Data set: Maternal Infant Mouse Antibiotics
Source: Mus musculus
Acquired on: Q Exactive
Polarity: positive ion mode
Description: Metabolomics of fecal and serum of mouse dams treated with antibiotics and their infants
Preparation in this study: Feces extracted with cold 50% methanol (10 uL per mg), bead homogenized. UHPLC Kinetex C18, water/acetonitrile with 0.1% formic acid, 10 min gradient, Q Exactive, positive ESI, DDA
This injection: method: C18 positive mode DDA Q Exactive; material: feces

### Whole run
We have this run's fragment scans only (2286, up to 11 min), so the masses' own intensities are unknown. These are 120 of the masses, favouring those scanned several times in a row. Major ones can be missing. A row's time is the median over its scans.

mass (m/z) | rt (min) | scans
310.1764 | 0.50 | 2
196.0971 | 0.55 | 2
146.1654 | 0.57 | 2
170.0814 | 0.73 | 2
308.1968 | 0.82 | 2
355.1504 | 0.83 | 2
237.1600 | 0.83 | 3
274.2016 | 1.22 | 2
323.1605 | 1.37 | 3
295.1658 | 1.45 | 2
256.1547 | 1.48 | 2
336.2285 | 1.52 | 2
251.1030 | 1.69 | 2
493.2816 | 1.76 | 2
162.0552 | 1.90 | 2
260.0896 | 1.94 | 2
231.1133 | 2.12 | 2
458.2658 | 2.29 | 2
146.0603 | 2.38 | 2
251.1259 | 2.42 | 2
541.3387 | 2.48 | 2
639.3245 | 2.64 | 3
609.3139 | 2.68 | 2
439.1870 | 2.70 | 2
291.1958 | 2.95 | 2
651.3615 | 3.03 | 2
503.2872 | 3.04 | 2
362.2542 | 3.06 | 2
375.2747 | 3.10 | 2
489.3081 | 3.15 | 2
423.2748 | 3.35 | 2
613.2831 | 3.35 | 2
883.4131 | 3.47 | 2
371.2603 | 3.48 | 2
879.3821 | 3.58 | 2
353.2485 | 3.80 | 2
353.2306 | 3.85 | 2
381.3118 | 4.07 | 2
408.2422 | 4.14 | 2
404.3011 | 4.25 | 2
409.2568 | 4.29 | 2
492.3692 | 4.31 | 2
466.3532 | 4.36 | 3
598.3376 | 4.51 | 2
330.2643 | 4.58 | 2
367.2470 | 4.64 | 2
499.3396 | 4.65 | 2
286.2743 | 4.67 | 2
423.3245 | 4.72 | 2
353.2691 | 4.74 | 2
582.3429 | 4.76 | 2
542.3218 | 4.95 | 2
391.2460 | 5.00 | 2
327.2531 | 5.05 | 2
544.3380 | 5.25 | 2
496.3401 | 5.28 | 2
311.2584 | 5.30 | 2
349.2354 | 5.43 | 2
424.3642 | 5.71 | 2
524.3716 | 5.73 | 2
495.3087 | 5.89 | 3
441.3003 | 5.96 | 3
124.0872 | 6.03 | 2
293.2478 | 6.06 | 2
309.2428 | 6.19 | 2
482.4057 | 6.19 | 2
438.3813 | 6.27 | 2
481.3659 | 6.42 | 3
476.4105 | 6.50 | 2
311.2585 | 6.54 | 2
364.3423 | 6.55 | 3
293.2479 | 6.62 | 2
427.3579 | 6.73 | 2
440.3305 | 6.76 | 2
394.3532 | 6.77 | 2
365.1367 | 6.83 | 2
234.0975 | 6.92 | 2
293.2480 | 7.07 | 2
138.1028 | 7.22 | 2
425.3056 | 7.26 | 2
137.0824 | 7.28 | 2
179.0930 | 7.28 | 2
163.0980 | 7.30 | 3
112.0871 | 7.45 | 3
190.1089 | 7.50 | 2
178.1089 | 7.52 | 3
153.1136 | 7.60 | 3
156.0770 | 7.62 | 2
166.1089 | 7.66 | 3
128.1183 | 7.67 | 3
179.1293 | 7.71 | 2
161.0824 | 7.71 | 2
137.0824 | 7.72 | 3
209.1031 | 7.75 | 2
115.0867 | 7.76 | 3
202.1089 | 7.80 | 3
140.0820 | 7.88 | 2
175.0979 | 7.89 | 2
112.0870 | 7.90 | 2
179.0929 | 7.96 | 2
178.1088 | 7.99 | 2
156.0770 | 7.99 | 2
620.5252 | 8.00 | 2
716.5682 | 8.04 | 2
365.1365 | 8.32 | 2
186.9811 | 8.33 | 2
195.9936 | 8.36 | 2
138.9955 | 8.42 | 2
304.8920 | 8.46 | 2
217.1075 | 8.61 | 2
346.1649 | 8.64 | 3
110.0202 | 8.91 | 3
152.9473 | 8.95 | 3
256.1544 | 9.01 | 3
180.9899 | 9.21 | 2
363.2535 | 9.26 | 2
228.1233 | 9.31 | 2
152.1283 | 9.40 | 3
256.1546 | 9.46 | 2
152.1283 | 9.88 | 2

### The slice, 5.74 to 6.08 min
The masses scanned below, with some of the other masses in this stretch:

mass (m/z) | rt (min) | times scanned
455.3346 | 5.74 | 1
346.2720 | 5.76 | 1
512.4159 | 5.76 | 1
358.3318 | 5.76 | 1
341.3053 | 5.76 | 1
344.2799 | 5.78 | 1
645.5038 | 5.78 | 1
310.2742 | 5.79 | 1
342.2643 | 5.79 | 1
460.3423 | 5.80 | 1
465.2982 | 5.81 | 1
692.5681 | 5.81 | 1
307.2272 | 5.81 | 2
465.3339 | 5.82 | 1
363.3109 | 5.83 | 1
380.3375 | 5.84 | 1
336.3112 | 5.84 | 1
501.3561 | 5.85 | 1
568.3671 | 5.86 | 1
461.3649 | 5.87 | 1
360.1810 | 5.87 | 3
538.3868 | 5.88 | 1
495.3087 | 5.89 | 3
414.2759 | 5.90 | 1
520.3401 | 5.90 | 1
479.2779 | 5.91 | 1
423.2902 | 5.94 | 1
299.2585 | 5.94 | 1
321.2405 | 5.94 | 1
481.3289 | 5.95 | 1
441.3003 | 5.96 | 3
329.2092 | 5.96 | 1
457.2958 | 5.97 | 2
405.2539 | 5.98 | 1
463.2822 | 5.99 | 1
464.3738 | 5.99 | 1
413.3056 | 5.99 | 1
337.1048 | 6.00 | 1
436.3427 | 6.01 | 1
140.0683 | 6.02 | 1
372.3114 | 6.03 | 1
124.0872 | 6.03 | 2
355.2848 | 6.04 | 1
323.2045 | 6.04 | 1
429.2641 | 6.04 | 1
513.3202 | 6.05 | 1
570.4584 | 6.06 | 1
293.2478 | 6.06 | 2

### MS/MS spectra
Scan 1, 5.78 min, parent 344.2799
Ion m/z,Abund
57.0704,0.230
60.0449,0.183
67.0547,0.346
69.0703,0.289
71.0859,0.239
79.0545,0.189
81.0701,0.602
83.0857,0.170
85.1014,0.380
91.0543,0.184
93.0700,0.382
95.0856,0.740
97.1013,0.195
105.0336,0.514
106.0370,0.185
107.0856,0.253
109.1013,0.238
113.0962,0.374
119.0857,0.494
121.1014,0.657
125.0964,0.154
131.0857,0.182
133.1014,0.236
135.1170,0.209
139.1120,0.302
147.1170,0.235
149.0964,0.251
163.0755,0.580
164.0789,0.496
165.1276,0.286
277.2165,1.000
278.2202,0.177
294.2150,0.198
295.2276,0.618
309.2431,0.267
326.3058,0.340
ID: Best ion formula, uncertain: C19H38NO4+. (p = 0.80).
Peaks: 57.0704: C4H9+; 60.0449: C2H6NO+; 67.0547: C5H7+; 69.0703: C5H9+; 71.0859: C5H11+; 79.0545: C6H7+; 81.0701: C6H9+; 83.0857: C6H11+; 85.1014: C6H13+; 91.0543: C7H7+; 93.0700: C7H9+; 95.0856: C7H11+; 97.1013: C7H13+; 105.0336: C7H5O+; 107.0856: C8H11+; 109.1013: C8H13+; 113.0962: C7H13O+; 119.0857: C9H11+; 125.0964: C8H13O+; 131.0857: C10H11+; 133.1014: C10H13+; 135.1170: C10H15+; 139.1120: C9H15O+; 147.1170: C11H15+; 149.0964: C10H13O+; 163.0755: C10H11O2+; 165.1276: C11H17O+; 277.2165: C18H29O2+; 295.2276: C18H31O3+; 309.2431: C19H33O3+ (H2O + NH3 lost)

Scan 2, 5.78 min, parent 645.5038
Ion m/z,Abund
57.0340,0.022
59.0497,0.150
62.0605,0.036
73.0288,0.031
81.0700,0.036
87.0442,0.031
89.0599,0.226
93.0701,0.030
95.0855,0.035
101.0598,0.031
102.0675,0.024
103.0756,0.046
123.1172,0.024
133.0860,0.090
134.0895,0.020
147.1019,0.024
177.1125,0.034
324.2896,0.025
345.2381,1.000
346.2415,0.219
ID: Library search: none. Tentative formulas, best first: C35H69N2O8+, score 0.10. By mass alone: 133.0860 C6H13O3+, 89.0599 C4H9O2+, 59.0497 C3H7O+.

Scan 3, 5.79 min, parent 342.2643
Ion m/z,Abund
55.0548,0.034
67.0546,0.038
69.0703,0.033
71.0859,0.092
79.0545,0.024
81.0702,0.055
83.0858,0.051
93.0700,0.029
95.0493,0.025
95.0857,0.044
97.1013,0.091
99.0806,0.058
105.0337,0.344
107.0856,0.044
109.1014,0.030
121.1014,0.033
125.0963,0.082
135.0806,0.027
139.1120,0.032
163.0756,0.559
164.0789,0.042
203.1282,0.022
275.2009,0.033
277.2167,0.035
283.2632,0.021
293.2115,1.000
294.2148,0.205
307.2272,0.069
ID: Tentatively the lipid FA 19:3;O2 (C19H32O4, [M+NH4]+). (p = 0.52).
Peaks: 71.0859: C5H11+; 81.0702: C6H9+; 83.0858: C6H11+; 95.0857: C7H11+; 97.1013: C7H13+; 99.0806: C6H11O+; 105.0337: C7H5O+; 107.0856: C8H11+; 125.0963: C8H13O+; 163.0756: C10H11O2+; 293.2115: C18H29O3+; 307.2272: C19H31O3+ (H2O + NH3 lost)

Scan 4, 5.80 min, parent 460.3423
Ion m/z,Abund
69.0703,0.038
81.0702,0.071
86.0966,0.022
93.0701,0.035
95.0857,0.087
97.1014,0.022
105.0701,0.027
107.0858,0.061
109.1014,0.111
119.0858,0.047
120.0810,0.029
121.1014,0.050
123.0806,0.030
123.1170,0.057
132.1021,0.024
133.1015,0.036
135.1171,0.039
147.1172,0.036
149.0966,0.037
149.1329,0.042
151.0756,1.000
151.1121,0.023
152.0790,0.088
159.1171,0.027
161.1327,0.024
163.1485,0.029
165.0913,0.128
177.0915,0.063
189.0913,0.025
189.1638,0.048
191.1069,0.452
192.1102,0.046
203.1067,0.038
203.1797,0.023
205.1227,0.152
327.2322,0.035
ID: [M+NH4]+ of C28H42O4; a weak lead is COc1cc(C)c2c(c1)CCC(C)(CCC=C(C)CCC=C(C)CCCC(C)C(=O)O)O2 or something close to it. (p = 0.51). Class: Prenol lipids.
Peaks: 81.0702: C6H9+; 95.0857: C7H11+; 107.0858: C8H11+; 109.1014: C8H13+; 119.0858: C9H11+; 123.1170: C9H15+; 149.1329: C11H17+; 151.0756: C9H11O2+; 165.0913: C10H13O2+; 177.0915: C11H13O2+; 189.1638: C14H21+; 191.1069: C12H15O2+; 205.1227: C13H17O2+

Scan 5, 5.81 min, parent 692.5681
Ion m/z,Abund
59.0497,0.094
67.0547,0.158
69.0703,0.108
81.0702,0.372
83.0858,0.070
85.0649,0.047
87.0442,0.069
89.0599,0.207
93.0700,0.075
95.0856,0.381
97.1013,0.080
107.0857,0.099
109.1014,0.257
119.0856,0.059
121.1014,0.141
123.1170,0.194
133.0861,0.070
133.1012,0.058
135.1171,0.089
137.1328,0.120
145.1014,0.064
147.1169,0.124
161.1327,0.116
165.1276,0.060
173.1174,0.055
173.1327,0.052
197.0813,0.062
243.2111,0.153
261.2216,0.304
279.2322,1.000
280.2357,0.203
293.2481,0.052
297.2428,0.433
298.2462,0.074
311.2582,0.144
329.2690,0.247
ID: Best ion formula, uncertain: C38H78NO9+. (p = 0.50).
Peaks: 59.0497: C3H7O+; 67.0547: C5H7+; 69.0703: C5H9+; 81.0702: C6H9+; 83.0858: C6H11+; 85.0649: C5H9O+; 87.0442: C4H7O2+; 93.0700: C7H9+; 95.0856: C7H11+; 97.1013: C7H13+; 107.0857: C8H11+; 109.1014: C8H13+; 119.0856: C9H11+; 123.1170: C9H15+; 133.1012: C10H13+; 135.1171: C10H15+; 137.1328: C10H17+; 145.1014: C11H13+; 147.1169: C11H15+; 161.1327: C12H17+; 165.1276: C11H17O+; 173.1174: C9H17O3+; 173.1327: C13H17+; 197.0813: C10H13O4+; 243.2111: C18H27+; 261.2216: C18H29O+; 279.2322: C18H31O2+; 293.2481: C19H33O2+; 297.2428: C18H33O3+; 311.2582: C19H35O3+; 329.2690: C19H37O4+

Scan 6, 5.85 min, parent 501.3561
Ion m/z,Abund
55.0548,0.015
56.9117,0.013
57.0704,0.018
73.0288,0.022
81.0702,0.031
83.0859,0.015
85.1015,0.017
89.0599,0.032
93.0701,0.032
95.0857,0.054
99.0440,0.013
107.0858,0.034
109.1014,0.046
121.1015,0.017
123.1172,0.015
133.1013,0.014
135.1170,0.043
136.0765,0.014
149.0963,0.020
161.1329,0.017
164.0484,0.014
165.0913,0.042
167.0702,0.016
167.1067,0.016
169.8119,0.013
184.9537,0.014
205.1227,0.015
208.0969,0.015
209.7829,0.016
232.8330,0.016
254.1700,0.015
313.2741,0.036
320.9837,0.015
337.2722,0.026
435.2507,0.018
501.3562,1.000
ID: Best ion formula, uncertain: C31H49O5+. This scan alone may not settle the call. (p = 0.77).
Peaks: 55.0548: C4H7+; 57.0704: C4H9+; 73.0288: C3H5O2+; 81.0702: C6H9+; 83.0859: C6H11+; 85.1015: C6H13+; 93.0701: C7H9+; 95.0857: C7H11+; 99.0440: C5H7O2+; 107.0858: C8H11+; 109.1014: C8H13+; 123.1172: C9H15+; 133.1013: C10H13+; 135.1170: C10H15+; 149.0963: C10H13O+; 161.1329: C12H17+; 165.0913: C10H13O2+; 167.0702: C9H11O3+; 167.1067: C10H15O2+; 205.1227: C13H17O2+; 313.2741: C19H37O3+; 501.3562: C31H49O5+ precursor

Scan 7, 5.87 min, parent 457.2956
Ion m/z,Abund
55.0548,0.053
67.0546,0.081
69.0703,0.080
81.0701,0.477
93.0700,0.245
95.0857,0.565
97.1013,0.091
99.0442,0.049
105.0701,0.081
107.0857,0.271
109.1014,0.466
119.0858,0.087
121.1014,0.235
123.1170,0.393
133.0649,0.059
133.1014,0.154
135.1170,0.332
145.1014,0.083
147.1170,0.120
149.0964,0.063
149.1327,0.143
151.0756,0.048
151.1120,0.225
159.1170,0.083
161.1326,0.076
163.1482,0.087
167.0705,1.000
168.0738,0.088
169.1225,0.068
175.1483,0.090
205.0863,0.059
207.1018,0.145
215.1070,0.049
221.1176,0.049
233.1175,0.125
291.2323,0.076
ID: Best ion formula, uncertain: C28H41O5+. (p = 0.78).
Peaks: 55.0548: C4H7+; 67.0546: C5H7+; 69.0703: C5H9+; 81.0701: C6H9+; 93.0700: C7H9+; 95.0857: C7H11+; 97.1013: C7H13+; 99.0442: C5H7O2+; 105.0701: C8H9+; 107.0857: C8H11+; 109.1014: C8H13+; 119.0858: C9H11+; 123.1170: C9H15+; 133.0649: C9H9O+; 133.1014: C10H13+; 135.1170: C10H15+; 145.1014: C11H13+; 147.1170: C11H15+; 149.0964: C10H13O+; 149.1327: C11H17+; 151.0756: C9H11O2+; 151.1120: C10H15O+; 159.1170: C12H15+; 161.1326: C12H17+; 163.1482: C12H19+; 167.0705: C9H11O3+; 169.1225: C10H17O2+; 175.1483: C13H19+; 205.0863: C12H13O3+; 207.1018: C12H15O3+; 215.1070: C14H15O2+; 221.1176: C13H17O3+; 233.1175: C14H17O3+; 291.2323: C19H31O2+

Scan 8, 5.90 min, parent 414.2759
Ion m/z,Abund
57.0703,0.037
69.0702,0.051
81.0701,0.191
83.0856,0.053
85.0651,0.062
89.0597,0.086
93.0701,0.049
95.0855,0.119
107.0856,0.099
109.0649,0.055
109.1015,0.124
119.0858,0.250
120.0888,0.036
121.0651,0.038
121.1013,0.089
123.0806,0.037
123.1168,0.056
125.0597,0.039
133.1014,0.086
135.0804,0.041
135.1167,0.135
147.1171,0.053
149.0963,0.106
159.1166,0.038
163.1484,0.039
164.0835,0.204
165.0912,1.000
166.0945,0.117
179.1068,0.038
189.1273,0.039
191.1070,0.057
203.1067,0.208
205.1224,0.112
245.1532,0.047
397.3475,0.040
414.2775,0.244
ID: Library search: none. No confident formula. By mass alone: 165.0912 C10H13O2+, 149.0963 C10H13O+, 147.1171 C11H15+, 135.1167 C10H15+, 133.1014 C10H13+, 123.1168 C9H15+, 119.0858 C9H11+, 109.1015 C8H13+, 109.0649 C7H9O+, 107.0856 C8H11+, 95.0855 C7H11+, 89.0597 C4H9O2+, 85.0651 C5H9O+, 83.0856 C6H11+, 81.0701 C6H9+, 69.0702 C5H9+.

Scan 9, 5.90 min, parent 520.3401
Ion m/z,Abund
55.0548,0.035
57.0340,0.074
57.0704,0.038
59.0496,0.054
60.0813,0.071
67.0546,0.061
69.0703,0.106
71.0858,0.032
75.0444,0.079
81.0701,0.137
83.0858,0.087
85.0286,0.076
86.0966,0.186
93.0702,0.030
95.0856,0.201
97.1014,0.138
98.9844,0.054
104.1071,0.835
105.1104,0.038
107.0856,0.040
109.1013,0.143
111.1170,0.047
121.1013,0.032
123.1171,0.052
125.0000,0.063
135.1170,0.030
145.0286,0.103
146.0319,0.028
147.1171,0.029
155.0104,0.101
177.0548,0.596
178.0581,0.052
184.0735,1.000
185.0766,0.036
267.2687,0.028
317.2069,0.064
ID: Lipid: LPC 18:2 (C26H50NO7P, [M+H]+).
Peaks: 57.0340: C3H5O+; 59.0496: C3H7O+; 60.0813: C3H10N+; 67.0546: C5H7+; 69.0703: C5H9+; 75.0444: C3H7O2+; 81.0701: C6H9+; 83.0858: C6H11+; 85.0286: C4H5O2+; 86.0966: C5H12N+; 95.0856: C7H11+; 97.1014: C7H13+; 98.9844: H4O4P+; 104.1071: C5H14NO+; 109.1013: C8H13+; 111.1170: C8H15+; 123.1171: C9H15+; 125.0000: C2H6O4P+; 145.0286: C9H5O2+; 155.0104: C3H8O5P+; 177.0548: C10H9O3+; 184.0735: C5H15NO4P+

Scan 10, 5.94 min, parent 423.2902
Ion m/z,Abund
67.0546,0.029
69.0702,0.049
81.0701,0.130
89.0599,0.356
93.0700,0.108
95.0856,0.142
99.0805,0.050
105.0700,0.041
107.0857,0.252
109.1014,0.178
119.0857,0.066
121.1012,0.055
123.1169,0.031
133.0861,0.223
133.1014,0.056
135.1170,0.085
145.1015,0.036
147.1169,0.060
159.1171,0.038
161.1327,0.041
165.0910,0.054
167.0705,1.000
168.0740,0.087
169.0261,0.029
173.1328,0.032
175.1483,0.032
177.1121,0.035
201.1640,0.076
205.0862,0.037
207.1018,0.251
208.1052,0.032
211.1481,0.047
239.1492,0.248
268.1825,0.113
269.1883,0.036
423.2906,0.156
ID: Best ion formula, uncertain: C28H39O3+. (p = 0.59).
Peaks: 69.0702: C5H9+; 81.0701: C6H9+; 93.0700: C7H9+; 95.0856: C7H11+; 99.0805: C6H11O+; 105.0700: C8H9+; 107.0857: C8H11+; 109.1014: C8H13+; 119.0857: C9H11+; 133.1014: C10H13+; 135.1170: C10H15+; 147.1169: C11H15+; 161.1327: C12H17+; 165.0910: C10H13O2+; 167.0705: C9H11O3+; 201.1640: C15H21+; 207.1018: C12H15O3+; 211.1481: C16H19+; 268.1825: C19H24O+•; 423.2906: C28H39O3+ precursor

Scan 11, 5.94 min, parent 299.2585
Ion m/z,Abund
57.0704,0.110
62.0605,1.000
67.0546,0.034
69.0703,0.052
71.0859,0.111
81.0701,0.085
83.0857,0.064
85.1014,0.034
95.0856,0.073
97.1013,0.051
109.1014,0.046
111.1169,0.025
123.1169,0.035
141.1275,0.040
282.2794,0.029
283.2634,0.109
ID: Ion formula C18H35O3+; adduct and structure open. This scan alone may not settle the call. Some main peaks are unassigned, so the spectrum may be mixed.

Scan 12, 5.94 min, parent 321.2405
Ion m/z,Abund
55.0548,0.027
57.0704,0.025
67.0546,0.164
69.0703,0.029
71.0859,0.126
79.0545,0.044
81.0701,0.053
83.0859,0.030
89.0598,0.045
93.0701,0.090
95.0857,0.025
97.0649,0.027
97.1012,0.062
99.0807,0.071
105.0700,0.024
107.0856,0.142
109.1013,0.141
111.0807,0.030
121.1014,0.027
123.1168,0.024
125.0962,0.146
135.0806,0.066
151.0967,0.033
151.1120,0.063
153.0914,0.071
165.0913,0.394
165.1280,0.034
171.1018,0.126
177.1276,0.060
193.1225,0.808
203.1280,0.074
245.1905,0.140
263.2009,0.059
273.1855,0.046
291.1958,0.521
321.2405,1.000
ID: Best ion formula, uncertain: C18H34NaO3+.

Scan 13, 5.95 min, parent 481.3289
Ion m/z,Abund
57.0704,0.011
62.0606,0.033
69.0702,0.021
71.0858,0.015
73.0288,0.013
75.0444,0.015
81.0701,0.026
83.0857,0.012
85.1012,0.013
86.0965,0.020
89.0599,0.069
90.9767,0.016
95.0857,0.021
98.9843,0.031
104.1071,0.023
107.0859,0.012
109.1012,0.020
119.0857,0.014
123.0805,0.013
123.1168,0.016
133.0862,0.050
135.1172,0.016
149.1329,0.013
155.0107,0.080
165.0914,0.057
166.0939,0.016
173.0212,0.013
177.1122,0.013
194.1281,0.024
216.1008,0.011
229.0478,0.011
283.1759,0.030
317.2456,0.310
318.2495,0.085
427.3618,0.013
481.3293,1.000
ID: Likely formula C29H46O4 ([M+Na]+, ion C29H46NaO4+). (p = 0.74).
Peaks: 69.0702: C5H9+; 71.0858: C5H11+; 73.0288: C3H5O2+; 75.0444: C3H7O2+; 81.0701: C6H9+; 85.1012: C6H13+; 95.0857: C7H11+; 109.1012: C8H13+; 119.0857: C9H11+; 123.0805: C8H11O+; 123.1168: C9H15+; 135.1172: C10H15+; 149.1329: C11H17+; 165.0914: C10H13O2+; 173.0212: C8H6NaO3+; 317.2456: C19H34NaO2+; 481.3293: C29H46NaO4+ precursor

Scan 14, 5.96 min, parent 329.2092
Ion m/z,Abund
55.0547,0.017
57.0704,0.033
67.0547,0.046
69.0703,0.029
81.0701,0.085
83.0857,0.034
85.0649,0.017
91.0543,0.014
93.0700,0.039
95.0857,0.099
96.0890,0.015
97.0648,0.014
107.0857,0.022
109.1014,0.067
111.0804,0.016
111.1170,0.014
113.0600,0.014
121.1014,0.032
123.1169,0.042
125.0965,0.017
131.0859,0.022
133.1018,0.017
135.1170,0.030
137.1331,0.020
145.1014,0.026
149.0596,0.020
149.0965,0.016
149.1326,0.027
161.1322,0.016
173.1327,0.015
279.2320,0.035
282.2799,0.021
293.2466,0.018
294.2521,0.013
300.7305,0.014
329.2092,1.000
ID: Best ion formula, uncertain: C19H30NaO3+. (p = 0.59).
Peaks: 55.0547: C4H7+; 57.0704: C4H9+; 67.0547: C5H7+; 69.0703: C5H9+; 81.0701: C6H9+; 83.0857: C6H11+; 85.0649: C5H9O+; 91.0543: C7H7+; 93.0700: C7H9+; 95.0857: C7H11+; 97.0648: C6H9O+; 107.0857: C8H11+; 109.1014: C8H13+; 111.0804: C7H11O+; 111.1170: C8H15+; 113.0600: C6H9O2+; 123.1169: C9H15+; 125.0965: C8H13O+; 131.0859: C10H11+; 133.1018: C10H13+; 135.1170: C10H15+; 137.1331: C10H17+; 145.1014: C11H13+; 149.0596: C9H9O2+; 149.0965: C10H13O+; 149.1326: C11H17+; 161.1322: C12H17+; 173.1327: C13H17+; 329.2092: C19H30NaO3+ precursor

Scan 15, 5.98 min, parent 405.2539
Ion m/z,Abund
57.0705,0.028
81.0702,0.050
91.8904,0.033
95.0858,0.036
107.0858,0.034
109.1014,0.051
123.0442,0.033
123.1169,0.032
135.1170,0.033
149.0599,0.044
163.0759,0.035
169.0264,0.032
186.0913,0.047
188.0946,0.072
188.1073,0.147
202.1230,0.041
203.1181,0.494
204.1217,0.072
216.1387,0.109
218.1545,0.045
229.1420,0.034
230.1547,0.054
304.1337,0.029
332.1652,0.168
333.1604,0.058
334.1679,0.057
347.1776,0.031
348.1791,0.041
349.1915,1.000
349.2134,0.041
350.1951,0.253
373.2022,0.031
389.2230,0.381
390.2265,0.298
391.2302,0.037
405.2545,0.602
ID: Best ion formula, uncertain: C26H33N2O2+. (p = 0.74).
Peaks: 81.0702: C6H9+; 109.1014: C8H13+; 149.0599: C9H9O2+; 186.0913: C12H12NO+; 188.1073: C12H14NO+; 202.1230: C13H16NO+; 203.1181: C12H15N2O+; 216.1387: C14H18NO+; 218.1545: C14H20NO+; 230.1547: C15H20NO+; 332.1652: C22H22NO2+ (C4H11N lost); 333.1604: C21H21N2O2+ (C5H12 lost); 349.1915: C22H25N2O2+ (C4H8 lost); 389.2230: C25H29N2O2+ (CH4 lost); 405.2545: C26H33N2O2+ precursor

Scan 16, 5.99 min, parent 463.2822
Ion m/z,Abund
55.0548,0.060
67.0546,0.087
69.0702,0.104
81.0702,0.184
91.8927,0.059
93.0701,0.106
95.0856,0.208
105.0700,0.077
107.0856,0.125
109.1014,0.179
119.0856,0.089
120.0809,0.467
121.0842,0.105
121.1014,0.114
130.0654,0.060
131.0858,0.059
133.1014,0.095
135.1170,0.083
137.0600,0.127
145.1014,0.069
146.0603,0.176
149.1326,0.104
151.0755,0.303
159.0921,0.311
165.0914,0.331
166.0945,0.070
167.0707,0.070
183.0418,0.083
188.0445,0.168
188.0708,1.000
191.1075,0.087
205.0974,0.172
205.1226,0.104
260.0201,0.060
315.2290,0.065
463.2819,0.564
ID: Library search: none. Tentative formulas, best first: C26H35N6O2+, score 0.41. By mass alone: 167.0707 C9H11O3+, 165.0914 C10H13O2+, 159.0921 C10H11N2+, 151.0755 C9H11O2+, 149.1326 C11H17+, 145.1014 C11H13+, 137.0600 C8H9O2+, 135.1170 C10H15+, 133.1014 C10H13+, 131.0858 C10H11+, 130.0654 C9H8N+, 120.0809 C8H10N+, 119.0856 C9H11+, 109.1014 C8H13+, 107.0856 C8H11+, 105.0700 C8H9+, 95.0856 C7H11+, 93.0701 C7H9+, 81.0702 C6H9+, 69.0702 C5H9+, 67.0546 C5H7+, 55.0548 C4H7+.

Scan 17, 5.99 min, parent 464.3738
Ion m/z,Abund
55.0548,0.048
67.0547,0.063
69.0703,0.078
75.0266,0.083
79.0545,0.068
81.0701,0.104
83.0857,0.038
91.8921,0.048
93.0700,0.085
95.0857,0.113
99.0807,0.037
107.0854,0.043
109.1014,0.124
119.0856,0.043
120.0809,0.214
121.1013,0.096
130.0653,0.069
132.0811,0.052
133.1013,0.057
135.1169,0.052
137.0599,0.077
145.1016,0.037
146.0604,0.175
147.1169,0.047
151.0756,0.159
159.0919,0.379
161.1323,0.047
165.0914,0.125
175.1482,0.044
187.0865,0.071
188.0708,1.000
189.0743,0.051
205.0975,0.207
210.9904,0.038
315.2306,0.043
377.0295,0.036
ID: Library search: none. No confident formula. By mass alone: 165.0914 C10H13O2+, 159.0919 C10H11N2+, 151.0756 C9H11O2+, 137.0599 C8H9O2+, 135.1169 C10H15+, 133.1013 C10H13+, 132.0811 C9H10N+, 130.0653 C9H8N+, 120.0809 C8H10N+, 109.1014 C8H13+, 95.0857 C7H11+, 93.0700 C7H9+, 81.0701 C6H9+, 79.0545 C6H7+, 69.0703 C5H9+, 67.0547 C5H7+.

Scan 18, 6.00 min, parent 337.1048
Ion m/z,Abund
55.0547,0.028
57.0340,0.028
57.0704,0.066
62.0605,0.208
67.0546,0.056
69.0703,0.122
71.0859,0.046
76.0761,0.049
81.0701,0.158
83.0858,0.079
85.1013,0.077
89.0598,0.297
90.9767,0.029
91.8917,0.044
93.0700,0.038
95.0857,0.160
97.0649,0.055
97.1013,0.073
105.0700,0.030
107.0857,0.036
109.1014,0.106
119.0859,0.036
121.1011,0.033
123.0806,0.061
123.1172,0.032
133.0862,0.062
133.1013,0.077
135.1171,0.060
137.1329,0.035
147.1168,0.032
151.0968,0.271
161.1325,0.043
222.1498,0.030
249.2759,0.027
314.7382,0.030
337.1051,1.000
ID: Best ion formula, uncertain: C18H18NaO5+. (p = 0.51).
Peaks: 55.0547: C4H7+; 57.0340: C3H5O+; 57.0704: C4H9+; 67.0546: C5H7+; 69.0703: C5H9+; 71.0859: C5H11+; 81.0701: C6H9+; 83.0858: C6H11+; 85.1013: C6H13+; 93.0700: C7H9+; 95.0857: C7H11+; 97.0649: C6H9O+; 97.1013: C7H13+; 105.0700: C8H9+; 107.0857: C8H11+; 109.1014: C8H13+; 119.0859: C9H11+; 123.0806: C8H11O+; 133.1013: C10H13+; 135.1171: C10H15+; 147.1168: C11H15+; 337.1051: C18H18NaO5+ precursor

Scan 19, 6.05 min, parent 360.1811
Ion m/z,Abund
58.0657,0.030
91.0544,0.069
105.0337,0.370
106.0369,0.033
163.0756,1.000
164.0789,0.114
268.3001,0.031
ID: Tentatively Di(propylene glycol) dibenzoate, CC(COCC(C)OC(=O)c1ccccc1)OC(=O)c1ccccc1 (C20H22O5, [M+NH4]+). (p = 0.63). Class: Benzene and substituted derivatives.
Chance of each structure for C20H22O5 [M+NH4]+: Di(propylene glycol) dibenzoate, CC(COCC(C)OC(=O)c1ccccc1)OC(=O)c1ccccc1, p=63%; 2-(2-benzoyloxypropoxy)propyl benzoate, CC(COC(=O)c1ccccc1)OCC(C)OC(=O)c1ccccc1, p=14%; 2-(1-benzoyloxypropan-2-yloxy)propyl benzoate, CC(COC(=O)c1ccccc1)OC(C)COC(=O)c1ccccc1, p=6%; 3-(3-benzoyloxypropoxy)propyl benzoate, O=C(OCCCOCCCOC(=O)c1ccccc1)c1ccccc1, p=4%; not listed, p=13%
Peaks: 91.0544: C7H7+; 105.0337: C7H5O+; 163.0756: C10H11O2+

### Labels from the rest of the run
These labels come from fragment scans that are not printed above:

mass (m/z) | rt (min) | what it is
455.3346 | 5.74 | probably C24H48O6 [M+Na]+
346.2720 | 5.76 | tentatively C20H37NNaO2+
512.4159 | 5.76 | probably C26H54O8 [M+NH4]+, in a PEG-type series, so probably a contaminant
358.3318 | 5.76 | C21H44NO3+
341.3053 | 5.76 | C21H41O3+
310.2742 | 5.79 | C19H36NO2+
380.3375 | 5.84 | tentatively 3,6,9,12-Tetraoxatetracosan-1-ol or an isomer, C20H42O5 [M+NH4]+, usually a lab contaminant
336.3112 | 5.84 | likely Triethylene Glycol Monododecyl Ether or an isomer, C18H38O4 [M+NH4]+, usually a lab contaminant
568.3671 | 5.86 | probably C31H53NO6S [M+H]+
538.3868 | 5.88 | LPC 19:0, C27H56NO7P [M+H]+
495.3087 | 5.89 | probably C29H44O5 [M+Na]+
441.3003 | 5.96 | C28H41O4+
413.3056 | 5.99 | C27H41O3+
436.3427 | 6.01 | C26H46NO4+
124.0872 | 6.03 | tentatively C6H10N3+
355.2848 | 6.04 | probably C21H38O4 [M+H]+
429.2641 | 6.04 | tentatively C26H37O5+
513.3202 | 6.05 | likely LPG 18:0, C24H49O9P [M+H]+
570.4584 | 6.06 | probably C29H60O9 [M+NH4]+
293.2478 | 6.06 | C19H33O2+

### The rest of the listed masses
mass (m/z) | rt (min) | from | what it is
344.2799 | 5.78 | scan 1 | tentatively C19H38NO4+
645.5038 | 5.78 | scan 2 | no label
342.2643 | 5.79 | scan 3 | tentatively FA 19:3;O2, C19H32O4 [M+NH4]+
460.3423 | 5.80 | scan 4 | tentatively COc1cc(C)c2c(c1)CCC(C)(CCC=C(C)CCC=C(C)CCCC(C)C(=O)O)O2 or an isomer, C28H42O4 [M+NH4]+
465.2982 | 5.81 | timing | probably [M+Na]+ of the molecule that gives 460.3423 (C28H42O4)
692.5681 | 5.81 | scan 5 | tentatively C38H78NO9+
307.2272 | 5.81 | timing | probably [M+H-H2O]+ of the molecule that gives 342.2643 (tentatively FA 19:3;O2)
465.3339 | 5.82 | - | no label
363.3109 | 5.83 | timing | probably [M+H]+ of the molecule that gives 380.3375 (tentatively 3,6,9,12-Tetraoxatetracosan-1-ol or an isomer), usually a lab contaminant
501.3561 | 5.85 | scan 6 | tentatively C31H49O5+
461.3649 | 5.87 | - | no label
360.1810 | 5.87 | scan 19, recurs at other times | tentatively Di(propylene glycol) dibenzoate, C20H22O5 [M+NH4]+, usually a lab contaminant (perhaps background, or a peak's tail)
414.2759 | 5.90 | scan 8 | no label
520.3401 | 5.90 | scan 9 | LPC 18:2, C26H50NO7P [M+H]+
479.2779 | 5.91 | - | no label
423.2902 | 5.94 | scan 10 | tentatively C28H39O3+
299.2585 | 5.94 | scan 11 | probably C18H35O3+ (the spectrum may be mixed)
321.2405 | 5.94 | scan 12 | tentatively C18H34NaO3+
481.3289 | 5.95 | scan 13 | probably C29H46O4 [M+Na]+
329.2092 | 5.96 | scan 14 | tentatively C19H30NaO3+
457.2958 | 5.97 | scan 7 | tentatively C28H41O5+
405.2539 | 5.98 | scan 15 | tentatively C26H33N2O2+
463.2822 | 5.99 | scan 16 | no label
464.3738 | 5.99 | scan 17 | no label
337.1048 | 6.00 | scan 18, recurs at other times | tentatively C18H18NaO5+ (perhaps background, or a peak's tail)
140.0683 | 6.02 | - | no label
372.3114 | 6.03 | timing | probably [M+NH4]+ of the molecule that gives 355.2848 (C21H38O4)
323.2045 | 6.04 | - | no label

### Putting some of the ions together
- At 5.79 min, 2 masses probably come from one molecule, tentatively FA 19:3;O2 (C19H32O4): 342.2643 [M+NH4]+ and 307.2272 [M+H-H2O]+.
- At 5.80 min, 2 masses probably come from one molecule, tentatively COc1cc(C)c2c(c1)CCC(C)(CCC=C(C)CCC=C(C)CCCC(C)C(=O)O)O2 or an isomer (C28H42O4): 460.3423 [M+NH4]+ and 465.2982 [M+Na]+.
- At 5.84 min, 2 masses probably come from one molecule, tentatively 3,6,9,12-Tetraoxatetracosan-1-ol or an isomer (C20H42O5), usually a lab contaminant: 380.3375 [M+NH4]+ and 363.3109 [M+H]+.
- At 6.04 min, 2 masses probably come from one molecule, C21H38O4: 355.2848 [M+H]+ and 372.3114 [M+NH4]+.